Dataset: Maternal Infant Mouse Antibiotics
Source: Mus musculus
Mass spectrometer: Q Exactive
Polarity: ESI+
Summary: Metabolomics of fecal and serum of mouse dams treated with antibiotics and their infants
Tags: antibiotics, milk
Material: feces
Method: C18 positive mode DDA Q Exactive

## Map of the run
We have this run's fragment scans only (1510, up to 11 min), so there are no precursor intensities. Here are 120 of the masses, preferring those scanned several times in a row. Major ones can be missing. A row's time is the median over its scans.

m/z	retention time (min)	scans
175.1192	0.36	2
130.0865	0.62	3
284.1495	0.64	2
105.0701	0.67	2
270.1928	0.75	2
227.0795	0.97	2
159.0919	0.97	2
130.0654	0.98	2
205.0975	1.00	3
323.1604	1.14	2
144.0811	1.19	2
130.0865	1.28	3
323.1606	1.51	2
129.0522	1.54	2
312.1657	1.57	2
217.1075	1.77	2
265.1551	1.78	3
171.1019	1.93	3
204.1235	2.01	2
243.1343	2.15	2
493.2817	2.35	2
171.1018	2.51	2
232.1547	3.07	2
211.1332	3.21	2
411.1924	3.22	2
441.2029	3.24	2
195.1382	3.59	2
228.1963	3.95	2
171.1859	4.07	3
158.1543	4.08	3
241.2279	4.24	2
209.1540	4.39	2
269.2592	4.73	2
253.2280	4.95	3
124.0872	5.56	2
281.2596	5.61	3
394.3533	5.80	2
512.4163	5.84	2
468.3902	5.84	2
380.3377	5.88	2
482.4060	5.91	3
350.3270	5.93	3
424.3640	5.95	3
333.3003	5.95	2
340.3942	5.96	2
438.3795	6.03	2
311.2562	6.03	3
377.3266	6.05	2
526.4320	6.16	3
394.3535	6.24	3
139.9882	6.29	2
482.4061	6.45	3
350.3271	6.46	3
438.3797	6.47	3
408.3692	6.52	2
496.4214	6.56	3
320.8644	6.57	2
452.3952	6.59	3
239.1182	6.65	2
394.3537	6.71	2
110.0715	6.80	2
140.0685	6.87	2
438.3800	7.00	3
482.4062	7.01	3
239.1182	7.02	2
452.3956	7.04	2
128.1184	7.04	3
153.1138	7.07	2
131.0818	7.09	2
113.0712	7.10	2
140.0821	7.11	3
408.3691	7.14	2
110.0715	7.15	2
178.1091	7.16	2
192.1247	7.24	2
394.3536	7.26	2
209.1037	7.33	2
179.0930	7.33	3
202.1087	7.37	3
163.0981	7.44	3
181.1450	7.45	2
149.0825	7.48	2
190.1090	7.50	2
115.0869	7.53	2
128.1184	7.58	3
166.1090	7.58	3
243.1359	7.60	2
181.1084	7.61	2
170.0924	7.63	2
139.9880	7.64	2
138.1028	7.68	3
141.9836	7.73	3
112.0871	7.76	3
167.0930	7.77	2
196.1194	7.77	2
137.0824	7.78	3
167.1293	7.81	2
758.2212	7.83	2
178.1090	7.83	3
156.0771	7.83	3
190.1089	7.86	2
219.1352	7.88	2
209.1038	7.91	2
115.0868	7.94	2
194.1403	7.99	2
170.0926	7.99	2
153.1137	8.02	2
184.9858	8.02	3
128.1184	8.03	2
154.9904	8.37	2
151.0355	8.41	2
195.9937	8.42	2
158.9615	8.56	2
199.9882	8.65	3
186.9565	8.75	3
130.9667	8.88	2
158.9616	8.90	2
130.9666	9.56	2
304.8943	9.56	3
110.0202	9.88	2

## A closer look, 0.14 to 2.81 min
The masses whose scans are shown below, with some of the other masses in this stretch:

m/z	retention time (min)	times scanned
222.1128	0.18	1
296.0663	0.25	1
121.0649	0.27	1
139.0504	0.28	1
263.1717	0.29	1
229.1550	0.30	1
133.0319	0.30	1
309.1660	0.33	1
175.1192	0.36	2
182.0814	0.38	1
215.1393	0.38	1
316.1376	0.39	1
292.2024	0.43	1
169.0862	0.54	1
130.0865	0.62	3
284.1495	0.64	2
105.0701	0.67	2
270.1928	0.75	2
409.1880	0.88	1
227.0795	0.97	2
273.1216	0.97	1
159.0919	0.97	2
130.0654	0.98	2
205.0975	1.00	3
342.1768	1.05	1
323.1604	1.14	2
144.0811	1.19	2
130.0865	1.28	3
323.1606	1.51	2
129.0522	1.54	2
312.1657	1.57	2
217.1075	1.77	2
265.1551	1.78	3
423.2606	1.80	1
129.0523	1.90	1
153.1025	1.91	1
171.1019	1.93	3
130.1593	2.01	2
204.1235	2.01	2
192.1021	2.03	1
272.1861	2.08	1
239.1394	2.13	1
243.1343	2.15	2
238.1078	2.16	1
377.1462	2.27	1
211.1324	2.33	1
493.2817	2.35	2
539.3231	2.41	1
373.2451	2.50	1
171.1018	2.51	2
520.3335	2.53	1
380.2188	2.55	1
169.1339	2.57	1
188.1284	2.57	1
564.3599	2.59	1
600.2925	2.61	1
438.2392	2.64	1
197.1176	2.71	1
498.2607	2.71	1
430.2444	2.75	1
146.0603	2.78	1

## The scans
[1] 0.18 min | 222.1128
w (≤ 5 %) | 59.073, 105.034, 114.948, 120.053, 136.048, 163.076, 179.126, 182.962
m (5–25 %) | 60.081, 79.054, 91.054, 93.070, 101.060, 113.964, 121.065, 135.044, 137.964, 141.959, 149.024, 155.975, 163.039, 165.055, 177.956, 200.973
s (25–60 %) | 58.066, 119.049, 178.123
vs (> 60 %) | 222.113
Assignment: Composition C12H16NO3+; not identified further.
Fragment ions:
  58.066 C3H8N+
  60.081 C3H10N+
  79.054 C6H7+
  91.054 C7H7+
  93.070 C7H9+
  101.060 C5H9O2+
  105.034 C7H5O+
  119.049 C8H7O+
  121.065 C8H9O+
  135.044 C8H7O2+ loss of C4H9NO
  149.024 C8H5O3+ loss of C4H11N
  163.039 C9H7O3+ loss of C3H9N
  163.076 C10H11O2+ loss of C2H5NO
  165.055 C9H9O3+ loss of C3H7N
  178.123 C11H16NO+ loss of CO2
  222.113 C12H16NO3+ (precursor)

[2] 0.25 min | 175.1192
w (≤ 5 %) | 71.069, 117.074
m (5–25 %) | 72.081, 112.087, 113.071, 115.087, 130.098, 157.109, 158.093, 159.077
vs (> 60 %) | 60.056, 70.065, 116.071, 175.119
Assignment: [M+H]+ of Arginine (C6H14N4O2); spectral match. N=C(N)NCCCC(N)C(=O)O. (Organic acids and derivatives / Carboxylic acids and derivatives).
Fragment ions:
  70.065 C4H8N+
  72.081 C4H10N+
  112.087 C5H10N3+ loss of CH5NO2
  113.071 C5H9N2O+ loss of CH6N2O
  115.087 C5H11N2O+ loss of CH4N2O
  116.071 C5H10NO2+ from *CCCC(N)C(=O)O
  130.098 C5H12N3O+ loss of CH3NO
  157.109 C6H13N4O+ loss of H2O
  158.093 C6H12N3O2+ loss of NH3
  175.119 C6H15N4O2+ (precursor)

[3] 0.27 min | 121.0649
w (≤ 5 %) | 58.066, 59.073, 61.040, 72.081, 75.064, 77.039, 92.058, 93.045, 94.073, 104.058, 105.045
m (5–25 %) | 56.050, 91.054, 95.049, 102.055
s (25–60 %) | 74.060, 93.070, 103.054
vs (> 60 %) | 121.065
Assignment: Composition C8H9O+; not identified further.
Fragment ions:
  91.054 C7H7+ loss of CH2O
  93.070 C7H9+ loss of CO
  95.049 C6H7O+ loss of C2H2
  103.054 C8H7+ loss of H2O
  121.065 C8H9O+ (precursor)

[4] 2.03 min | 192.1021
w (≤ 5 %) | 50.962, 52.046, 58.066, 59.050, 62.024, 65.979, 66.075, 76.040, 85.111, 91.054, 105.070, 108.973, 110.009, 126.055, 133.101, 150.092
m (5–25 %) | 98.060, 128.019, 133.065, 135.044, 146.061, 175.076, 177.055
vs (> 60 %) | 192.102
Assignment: Composition C11H14NO2+; not identified further.
Fragment ions:
  58.066 C3H8N+
  59.050 C3H7O+
  62.024 CH4NO2+
  76.040 C2H6NO2+
  91.054 C7H7+
  98.060 C5H8NO+ loss of C6H6O
  105.070 C8H9+ loss of C3H5NO2
  126.055 C6H8NO2+ loss of C5H6
  133.065 C9H9O+ loss of C2H5NO
  133.101 C10H13+ loss of CHNO2
  135.044 C8H7O2+ loss of C3H7N
  146.061 C9H8NO+ loss of C2H6O
  150.092 C9H12NO+ loss of C2H2O
  175.076 C11H11O2+ loss of NH3
  192.102 C11H14NO2+ (precursor)

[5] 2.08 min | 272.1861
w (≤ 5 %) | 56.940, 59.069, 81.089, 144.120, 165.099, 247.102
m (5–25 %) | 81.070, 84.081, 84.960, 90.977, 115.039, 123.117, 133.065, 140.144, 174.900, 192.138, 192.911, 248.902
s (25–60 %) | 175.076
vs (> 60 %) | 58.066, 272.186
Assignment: Likely formula C14H25NO4 ([M+H]+, ion C14H26NO4+).
Fragment ions:
  58.066 C3H8N+
  81.070 C6H9+
  84.081 C5H10N+
  115.039 C5H7O3+
  123.117 C9H15+
  133.065 C9H9O+
  140.144 C9H18N+
  192.138 C12H18NO+
  272.186 C14H26NO4+ (precursor)
Possible structures for C14H25NO4 [M+H]+ (probability):
  CC1(C)CC(OC(=O)CCCC(=O)O)CC(C)(C)N1 (35%)
  COC(=O)CCC(=O)OC1CC(C)(C)NC(C)(C)C1 (26%)
  CC(CC(=O)OC1CC(C)(C)NC(C)(C)C1)C(=O)O (5%)
  none of these (34%)

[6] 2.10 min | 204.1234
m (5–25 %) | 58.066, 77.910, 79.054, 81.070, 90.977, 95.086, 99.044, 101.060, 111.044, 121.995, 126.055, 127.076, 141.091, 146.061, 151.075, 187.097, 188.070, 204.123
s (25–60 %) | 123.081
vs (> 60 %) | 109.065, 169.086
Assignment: Likely formula C9H14O4 ([M+NH4]+, ion C9H18NO4+).
Fragment ions:
  79.054 C6H7+
  81.070 C6H9+
  95.086 C7H11+
  99.044 C5H7O2+
  101.060 C5H9O2+
  109.065 C7H9O+
  111.044 C6H7O2+
  123.081 C8H11O+
  127.076 C7H11O2+ loss of C2H7NO2
  141.091 C8H13O2+ loss of CH5NO2
  151.075 C9H11O2+ loss of 2 H2O + NH3
  169.086 C9H13O3+ loss of H2O + NH3
  187.097 C9H15O4+ loss of NH3
  204.123 C9H18NO4+ (precursor)
Possible structures for C9H14O4 [M+NH4]+ (probability):
  3-(2,2-dimethyl-5-oxooxolan-3-yl)propanoic acid, CC1(C)OC(=O)CC1CCC(=O)O (6%)
  3-hydroxy-5,5-dimethyl-3-(2-oxopropyl)oxolan-2-one, CC(=O)CC1(O)CC(C)(C)OC1=O (4%)
  none of these (90%)

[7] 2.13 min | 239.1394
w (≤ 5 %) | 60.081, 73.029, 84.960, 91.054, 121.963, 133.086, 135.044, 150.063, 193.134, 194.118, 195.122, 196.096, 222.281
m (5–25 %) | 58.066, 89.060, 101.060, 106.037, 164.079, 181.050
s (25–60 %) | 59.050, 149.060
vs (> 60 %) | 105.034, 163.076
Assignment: Likely formula C12H15NO3 ([M+NH4]+, ion C12H19N2O3+).
Fragment ions:
  58.066 C3H8N+
  59.050 C3H7O+
  91.054 C7H7+
  101.060 C5H9O2+
  105.034 C7H5O+
  149.060 C9H9O2+ loss of C3H10N2O
  163.076 C10H11O2+ loss of C2H8N2O

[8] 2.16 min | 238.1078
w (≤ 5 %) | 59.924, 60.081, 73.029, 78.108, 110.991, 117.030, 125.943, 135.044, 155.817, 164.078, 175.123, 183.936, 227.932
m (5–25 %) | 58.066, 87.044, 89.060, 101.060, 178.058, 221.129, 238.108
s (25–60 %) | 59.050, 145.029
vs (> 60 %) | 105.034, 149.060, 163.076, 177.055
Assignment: Composition C12H16NO4+; not identified further.
Fragment ions:
  58.066 C3H8N+
  59.050 C3H7O+
  73.029 C3H5O2+
  87.044 C4H7O2+
  89.060 C4H9O2+
  101.060 C5H9O2+
  105.034 C7H5O+
  135.044 C8H7O2+
  145.029 C9H5O2+
  149.060 C9H9O2+ loss of C3H7NO2
  163.076 C10H11O2+ loss of C2H5NO2
  177.055 C10H9O3+ loss of C2H7NO
  238.108 C12H16NO4+ (precursor)

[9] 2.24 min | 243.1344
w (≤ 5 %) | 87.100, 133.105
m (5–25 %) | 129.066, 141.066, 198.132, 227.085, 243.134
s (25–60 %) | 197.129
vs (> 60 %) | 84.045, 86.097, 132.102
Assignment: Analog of Pyroglutamylvaline (CC(C)C(NC(=O)C1CCC(=O)N1)C(=O)O); mass difference +14.0157, +CH2. That gives C11H18N2O4 ([M+H]+). Most simply one more CH2 (methylated form or homolog), position undetermined. Treat the relationship as a lead only.
Fragment ions:
  84.045 C4H6NO+
  86.097 C5H12N+
  129.066 C5H9N2O2+
  132.102 C6H14NO2+
  197.129 C10H17N2O2+ loss of CH2O2
  243.134 C11H19N2O4+ (precursor)

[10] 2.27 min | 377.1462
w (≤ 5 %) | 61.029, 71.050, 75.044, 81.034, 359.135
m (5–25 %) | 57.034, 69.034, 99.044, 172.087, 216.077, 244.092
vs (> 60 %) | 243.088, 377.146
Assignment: Putatively Riboflavin (C17H20N4O6, [M+H]+): C(O)(C(O)CO)C(O)Cn1c2nc(=O)nc(O)c-2nc2cc(C)c(C)cc21. Compound class: Organoheterocyclic compounds / Pteridines and derivatives.
Fragment ions:
  57.034 C3H5O+
  61.029 C2H5O2+
  69.034 C4H5O+
  71.050 C4H7O+
  75.044 C3H7O2+
  81.034 C5H5O+
  99.044 C5H7O2+
  172.087 C10H10N3+
  216.077 C11H10N3O2+
  243.088 C12H11N4O2+ from *n1c2nc(=O)nc(O)c-2nc2cc(C)c(C)cc21
  359.135 C17H19N4O5+ loss of H2O
  377.146 C17H21N4O6+ (precursor)

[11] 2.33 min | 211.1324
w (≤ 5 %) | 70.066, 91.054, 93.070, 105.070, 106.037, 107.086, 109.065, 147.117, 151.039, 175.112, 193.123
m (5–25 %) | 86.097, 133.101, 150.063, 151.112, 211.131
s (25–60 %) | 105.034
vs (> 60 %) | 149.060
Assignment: Likely formula C12H18O3 ([M+H]+, ion C12H19O3+).
Fragment ions:
  105.034 C7H5O+
  133.101 C10H13+ loss of C2H6O3
  149.060 C9H9O2+
  151.112 C10H15O+ loss of C2H4O2
  211.131 C12H19O3+ (precursor)

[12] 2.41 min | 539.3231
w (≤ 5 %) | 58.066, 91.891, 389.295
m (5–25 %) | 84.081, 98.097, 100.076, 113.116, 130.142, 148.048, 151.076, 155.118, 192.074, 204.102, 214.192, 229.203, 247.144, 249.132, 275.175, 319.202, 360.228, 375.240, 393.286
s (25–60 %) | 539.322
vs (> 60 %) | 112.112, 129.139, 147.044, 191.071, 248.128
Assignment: Likely formula C30H42N4O5 ([M+H]+, ion C30H43N4O5+).
Fragment ions:
  84.081 C5H10N+
  98.097 C6H12N+
  100.076 C5H10NO+
  112.112 C7H14N+
  129.139 C7H17N2+
  147.044 C9H7O2+
  151.076 C9H11O2+
  155.118 C8H15N2O+
  191.071 C11H11O3+
  204.102 C12H14NO2+
  214.192 C11H24N3O+
  229.203 C11H25N4O+
  247.144 C14H19N2O2+
  248.128 C14H18NO3+
  275.175 C16H23N2O2+
  319.202 C18H27N2O3+
  360.228 C20H30N3O3+
  375.240 C20H31N4O3+
  393.286 C21H37N4O3+
  539.322 C30H43N4O5+ (precursor)
Possible structures for C30H42N4O5 [M+H]+ (probability):
  COc1ccc(C=CC(=O)N2CCCCNCCCNC(c3ccc(O)cc3)CC(=O)NCCC2)cc1OC (in silico) (13%)
  none of these (87%)

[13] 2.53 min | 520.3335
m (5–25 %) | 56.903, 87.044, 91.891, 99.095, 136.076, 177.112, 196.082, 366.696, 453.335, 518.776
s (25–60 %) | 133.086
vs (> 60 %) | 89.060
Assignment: [M+NH4]+ of C22H46O12: undecaethylene glycol, OCCOCCOCCOCCOCCOCCOCCOCCOCCOCCOCCO. Class: Organooxygen compounds.
Fragment ions:
  87.044 C4H7O2+
  89.060 C4H9O2+ from *CCOCCO
  133.086 C6H13O3+ from *CCOCCOCCO
  177.112 C8H17O4+ from *CCOCCOCCOCCO
  196.082 C6H14NO6+
Possible structures for C22H46O12 [M+NH4]+ (probability):
  undecaethylene glycol, OCCOCCOCCOCCOCCOCCOCCOCCOCCOCCOCCO (92%)
  none of these (8%)

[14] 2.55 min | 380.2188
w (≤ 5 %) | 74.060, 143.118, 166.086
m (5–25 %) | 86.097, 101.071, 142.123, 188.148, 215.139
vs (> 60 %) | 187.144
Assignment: Likely formula C19H29N3O5 ([M+H]+, ion C19H30N3O5+). Class: Polypeptides.
Fragment ions:
  74.060 C3H8NO+
  86.097 C5H12N+
  101.071 C4H9N2O+
  142.123 C8H16NO+
  143.118 C7H15N2O+
  187.144 C9H19N2O2+
  215.139 C10H19N2O3+
Possible structures for C19H29N3O5 [M+H]+ (probability):
  Thr-Ile-Phe, CCC(C)C(NC(=O)C(N)C(C)O)C(=O)NC(Cc1ccccc1)C(=O)O (44%)
  Thr-Leu-Phe, CC(C)CC(NC(=O)C(N)C(C)O)C(=O)NC(Cc1ccccc1)C(=O)O (7%)
  none of these (49%)

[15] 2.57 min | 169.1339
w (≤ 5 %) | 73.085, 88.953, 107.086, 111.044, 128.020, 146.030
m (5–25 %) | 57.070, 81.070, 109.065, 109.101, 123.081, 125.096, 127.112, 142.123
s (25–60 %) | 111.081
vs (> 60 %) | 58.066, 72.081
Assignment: Likely formula C9H16N2O ([M+H]+, ion C9H17N2O+).
Fragment ions:
  57.070 C4H9+
  58.066 C3H8N+
  72.081 C4H10N+ loss of C5H7NO
  81.070 C6H9+ loss of C3H8N2O
  109.065 C7H9O+ loss of C2H8N2
  109.101 C8H13+ loss of CH4N2O
  111.081 C7H11O+ loss of C2H6N2
  123.081 C8H11O+ loss of CH6N2
  125.096 C8H13O+ loss of CH4N2
  127.112 C8H15O+ loss of CH2N2
  142.123 C8H16NO+ loss of HCN

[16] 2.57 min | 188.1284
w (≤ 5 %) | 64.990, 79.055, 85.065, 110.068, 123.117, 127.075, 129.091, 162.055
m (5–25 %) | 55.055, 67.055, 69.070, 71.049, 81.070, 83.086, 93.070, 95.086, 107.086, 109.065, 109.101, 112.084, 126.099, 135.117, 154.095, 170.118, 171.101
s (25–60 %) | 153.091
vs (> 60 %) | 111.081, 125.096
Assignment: Likely formula C9H14O3 ([M+NH4]+, ion C9H18NO3+). Class: Lactones.
Fragment ions:
  55.055 C4H7+
  67.055 C5H7+
  69.070 C5H9+
  71.049 C4H7O+
  79.055 C6H7+
  81.070 C6H9+
  83.086 C6H11+
  85.065 C5H9O+
  93.070 C7H9+
  95.086 C7H11+ loss of C2H7NO3
  107.086 C8H11+
  109.065 C7H9O+
  109.101 C8H13+ loss of CH5NO3
  111.081 C7H11O+ loss of C2H7NO2
  125.096 C8H13O+ loss of CH5NO2
  127.075 C7H11O2+ loss of C2H7NO
  129.091 C7H13O2+ loss of C2H5NO
  153.091 C9H13O2+ loss of H2O + NH3
  170.118 C9H16NO2+ loss of H2O
  171.101 C9H15O3+ loss of NH3
Possible structures for C9H14O3 [M+NH4]+ (probability):
  5-acetyl-4,4,5-trimethyloxolan-2-one, CC(=O)C1(C)OC(=O)CC1(C)C (6%)
  7-acetyl-7-methyloxepan-2-one, CC(=O)C1(C)CCCCC(=O)O1 (4%)
  none of these (90%)

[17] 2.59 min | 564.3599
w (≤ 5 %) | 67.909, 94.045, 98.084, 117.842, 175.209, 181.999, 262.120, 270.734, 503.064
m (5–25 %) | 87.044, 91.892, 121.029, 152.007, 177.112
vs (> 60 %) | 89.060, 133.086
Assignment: [M+NH4]+ of C24H50O13: dodecaethylene glycol, OCCOCCOCCOCCOCCOCCOCCOCCOCCOCCOCCOCCO. Class: Organooxygen compounds.
Fragment ions:
  87.044 C4H7O2+
  89.060 C4H9O2+ from *CCOCCO
  121.029 C7H5O2+
  133.086 C6H13O3+ from *CCOCCOCCO
  177.112 C8H17O4+ from *CCOCCOCCOCCO
Possible structures for C24H50O13 [M+NH4]+ (probability):
  dodecaethylene glycol, OCCOCCOCCOCCOCCOCCOCCOCCOCCOCCOCCOCCO (94%)
  none of these (6%)

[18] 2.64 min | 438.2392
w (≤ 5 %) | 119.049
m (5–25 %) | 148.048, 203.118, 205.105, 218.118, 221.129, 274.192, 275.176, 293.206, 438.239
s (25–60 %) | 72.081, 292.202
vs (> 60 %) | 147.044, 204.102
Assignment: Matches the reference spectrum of Dicoumaroyl Spermidine. Formula C25H31N3O4, ion [M+H]+, structure O=C(C=Cc1ccc(O)cc1)NCCCCNCCCNC(=O)C=Cc1ccc(O)cc1. Class: Benzene and substituted derivatives.
Fragment ions:
  72.081 C4H10N+
  119.049 C8H7O+ from *C=Cc1ccc(O)cc1
  147.044 C9H7O2+ coumaroyl acylium
  203.118 C12H15N2O+
  204.102 C12H14NO2+ from *CCCNC(=O)C=Cc1ccc(O)cc1
  221.129 C12H17N2O2+ from *NCCCNC(=O)C=Cc1ccc(O)cc1
  274.192 C16H24N3O+
  275.176 C16H23N2O2+
  292.202 C16H26N3O2+
  438.239 C25H32N3O4+ (precursor)

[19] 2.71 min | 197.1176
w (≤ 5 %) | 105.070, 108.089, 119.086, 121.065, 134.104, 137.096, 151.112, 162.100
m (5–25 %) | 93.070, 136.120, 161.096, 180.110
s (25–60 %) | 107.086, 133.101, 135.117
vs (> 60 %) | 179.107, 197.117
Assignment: [M+H]+ of Loliolide (C11H16O3); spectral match. CC1(C)CC(O)CC2(C)OC(=O)C=C12. (Organoheterocyclic compounds > Benzofurans).
Fragment ions:
  93.070 C7H9+
  105.070 C8H9+ loss of C3H8O3
  107.086 C8H11+ loss of C3H6O3
  119.086 C9H11+ loss of C2H6O3
  121.065 C8H9O+ loss of C3H8O2
  133.101 C10H13+ loss of CH2O2 + H2O
  135.117 C10H15+ loss of CH2O3
  137.096 C9H13O+ loss of C2H4O2
  151.112 C10H15O+ loss of CH2O2
  161.096 C11H13O+ loss of 2 H2O
  179.107 C11H15O2+ loss of H2O
  197.117 C11H17O3+ (precursor)

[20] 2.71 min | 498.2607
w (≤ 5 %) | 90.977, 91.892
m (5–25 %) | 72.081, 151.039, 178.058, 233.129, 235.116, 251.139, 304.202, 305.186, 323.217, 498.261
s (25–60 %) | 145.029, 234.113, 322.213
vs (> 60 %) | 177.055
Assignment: Tentative: Di-feruloyl-spermidine (C27H35N3O6, [M+H]+), COc1cc(C=CC(=O)NCCCCNCCCNC(=O)C=Cc2ccc(O)c(OC)c2)ccc1O, or a close isomer. Class: Benzenoids / Phenols.
Fragment ions:
  145.029 C9H5O2+
  177.055 C10H9O3+
  234.113 C13H16NO3+
  305.186 C17H25N2O3+
  322.213 C17H28N3O3+
  498.261 C27H36N3O6+ (precursor)

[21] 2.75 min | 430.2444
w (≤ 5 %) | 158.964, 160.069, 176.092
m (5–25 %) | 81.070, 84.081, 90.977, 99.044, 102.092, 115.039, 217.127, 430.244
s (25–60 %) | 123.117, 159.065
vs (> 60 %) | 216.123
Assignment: Likely formula C21H35NO8 ([M+H]+, ion C21H36NO8+). Class: Carboxylic acids and derivatives.
Fragment ions:
  81.070 C6H9+
  84.081 C5H10N+
  99.044 C5H7O2+
  102.092 C5H12NO+
  115.039 C5H7O3+
  123.117 C9H15+
  159.065 C7H11O4+
  176.092 C7H14NO4+
  216.123 C10H18NO4+
  430.244 C21H36NO8+ (precursor)
Possible structures for C21H35NO8 [M+H]+ (probability):
  COC(=O)CCC(=O)OCCN1C(C)(C)CC(OC(=O)CCC(=O)OC)CC1(C)C (58%)
  none of these (42%)

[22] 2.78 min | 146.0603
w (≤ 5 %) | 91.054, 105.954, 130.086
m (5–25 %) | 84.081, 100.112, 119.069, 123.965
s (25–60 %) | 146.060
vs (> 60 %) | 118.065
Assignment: Composition C9H8NO+; not identified further. Class: Indoles and derivatives.
Fragment ions:
  118.065 C8H8N+ loss of CO
  146.060 C9H8NO+ (precursor)

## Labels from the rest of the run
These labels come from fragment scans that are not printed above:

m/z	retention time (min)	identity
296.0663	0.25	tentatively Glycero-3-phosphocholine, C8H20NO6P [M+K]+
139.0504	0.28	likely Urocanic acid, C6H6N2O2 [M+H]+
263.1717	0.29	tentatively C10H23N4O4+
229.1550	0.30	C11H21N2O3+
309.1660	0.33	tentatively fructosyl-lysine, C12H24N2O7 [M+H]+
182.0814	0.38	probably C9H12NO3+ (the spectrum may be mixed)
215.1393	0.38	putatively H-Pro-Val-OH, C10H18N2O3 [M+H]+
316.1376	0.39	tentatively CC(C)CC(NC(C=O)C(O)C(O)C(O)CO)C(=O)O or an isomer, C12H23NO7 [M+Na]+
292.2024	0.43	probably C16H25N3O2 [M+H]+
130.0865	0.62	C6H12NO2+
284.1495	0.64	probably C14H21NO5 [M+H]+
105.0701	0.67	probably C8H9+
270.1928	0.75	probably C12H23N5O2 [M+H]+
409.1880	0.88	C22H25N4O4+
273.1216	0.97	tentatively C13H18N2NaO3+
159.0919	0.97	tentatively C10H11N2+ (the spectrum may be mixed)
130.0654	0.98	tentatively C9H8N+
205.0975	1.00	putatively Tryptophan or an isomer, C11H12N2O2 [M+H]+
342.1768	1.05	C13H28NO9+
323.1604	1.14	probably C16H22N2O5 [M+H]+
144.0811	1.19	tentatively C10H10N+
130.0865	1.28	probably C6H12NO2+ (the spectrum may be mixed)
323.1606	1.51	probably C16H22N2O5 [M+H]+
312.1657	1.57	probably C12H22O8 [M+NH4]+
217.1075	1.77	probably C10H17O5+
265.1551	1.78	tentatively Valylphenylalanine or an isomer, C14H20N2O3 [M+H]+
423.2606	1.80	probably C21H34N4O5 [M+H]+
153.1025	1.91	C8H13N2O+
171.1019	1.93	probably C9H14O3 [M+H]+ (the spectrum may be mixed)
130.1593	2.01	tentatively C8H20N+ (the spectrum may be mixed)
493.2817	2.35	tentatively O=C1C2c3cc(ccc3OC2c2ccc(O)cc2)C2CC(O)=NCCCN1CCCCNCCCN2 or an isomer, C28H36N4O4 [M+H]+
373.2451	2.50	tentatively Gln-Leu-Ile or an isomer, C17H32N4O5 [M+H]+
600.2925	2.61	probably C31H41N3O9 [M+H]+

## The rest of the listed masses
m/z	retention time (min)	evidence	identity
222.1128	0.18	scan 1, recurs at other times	C12H16NO3+ (perhaps background, or a peak's tail)
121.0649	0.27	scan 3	C8H9O+
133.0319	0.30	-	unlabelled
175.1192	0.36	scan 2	putatively Arginine, C6H14N4O2 [M+H]+
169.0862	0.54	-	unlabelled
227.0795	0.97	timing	probably [M+Na]+ of the molecule that gives 205.0975 (putatively Tryptophan or an isomer)
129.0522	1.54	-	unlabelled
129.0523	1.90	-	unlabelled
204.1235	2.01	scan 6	probably C9H14O4 [M+NH4]+
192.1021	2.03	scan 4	C11H14NO2+
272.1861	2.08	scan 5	probably C14H25NO4 [M+H]+
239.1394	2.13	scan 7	probably C12H15NO3 [M+NH4]+
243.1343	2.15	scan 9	probably C11H18N2O4 [M+H]+
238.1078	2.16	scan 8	C12H16NO4+
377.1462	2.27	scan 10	putatively Riboflavin, C17H20N4O6 [M+H]+
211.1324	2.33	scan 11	probably C12H18O3 [M+H]+
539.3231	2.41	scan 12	probably C30H42N4O5 [M+H]+
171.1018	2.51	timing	probably [M+H]+ of the molecule that gives 188.1284 (C9H14O3)
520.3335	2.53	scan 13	undecaethylene glycol, C22H46O12 [M+NH4]+, usually a lab contaminant
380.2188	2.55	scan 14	probably C19H29N3O5 [M+H]+
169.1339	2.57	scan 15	probably C9H16N2O [M+H]+
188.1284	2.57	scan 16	probably C9H14O3 [M+NH4]+
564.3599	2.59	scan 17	dodecaethylene glycol, C24H50O13 [M+NH4]+, usually a lab contaminant
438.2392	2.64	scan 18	putatively Dicoumaroyl Spermidine, C25H31N3O4 [M+H]+
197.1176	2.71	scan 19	putatively Loliolide, C11H16O3 [M+H]+
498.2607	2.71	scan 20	tentatively Di-feruloyl-spermidine or an isomer, C27H35N3O6 [M+H]+
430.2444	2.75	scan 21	probably C21H35NO8 [M+H]+
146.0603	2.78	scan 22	C9H8NO+

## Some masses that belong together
- At 1.00 min, 2 masses probably come from one molecule, putatively Tryptophan or an isomer (C11H12N2O2): 205.0975 [M+H]+ and 227.0795 [M+Na]+.
- At 2.57 min, 2 masses probably come from one molecule, C9H14O3: 188.1284 [M+NH4]+ and 171.1018 [M+H]+.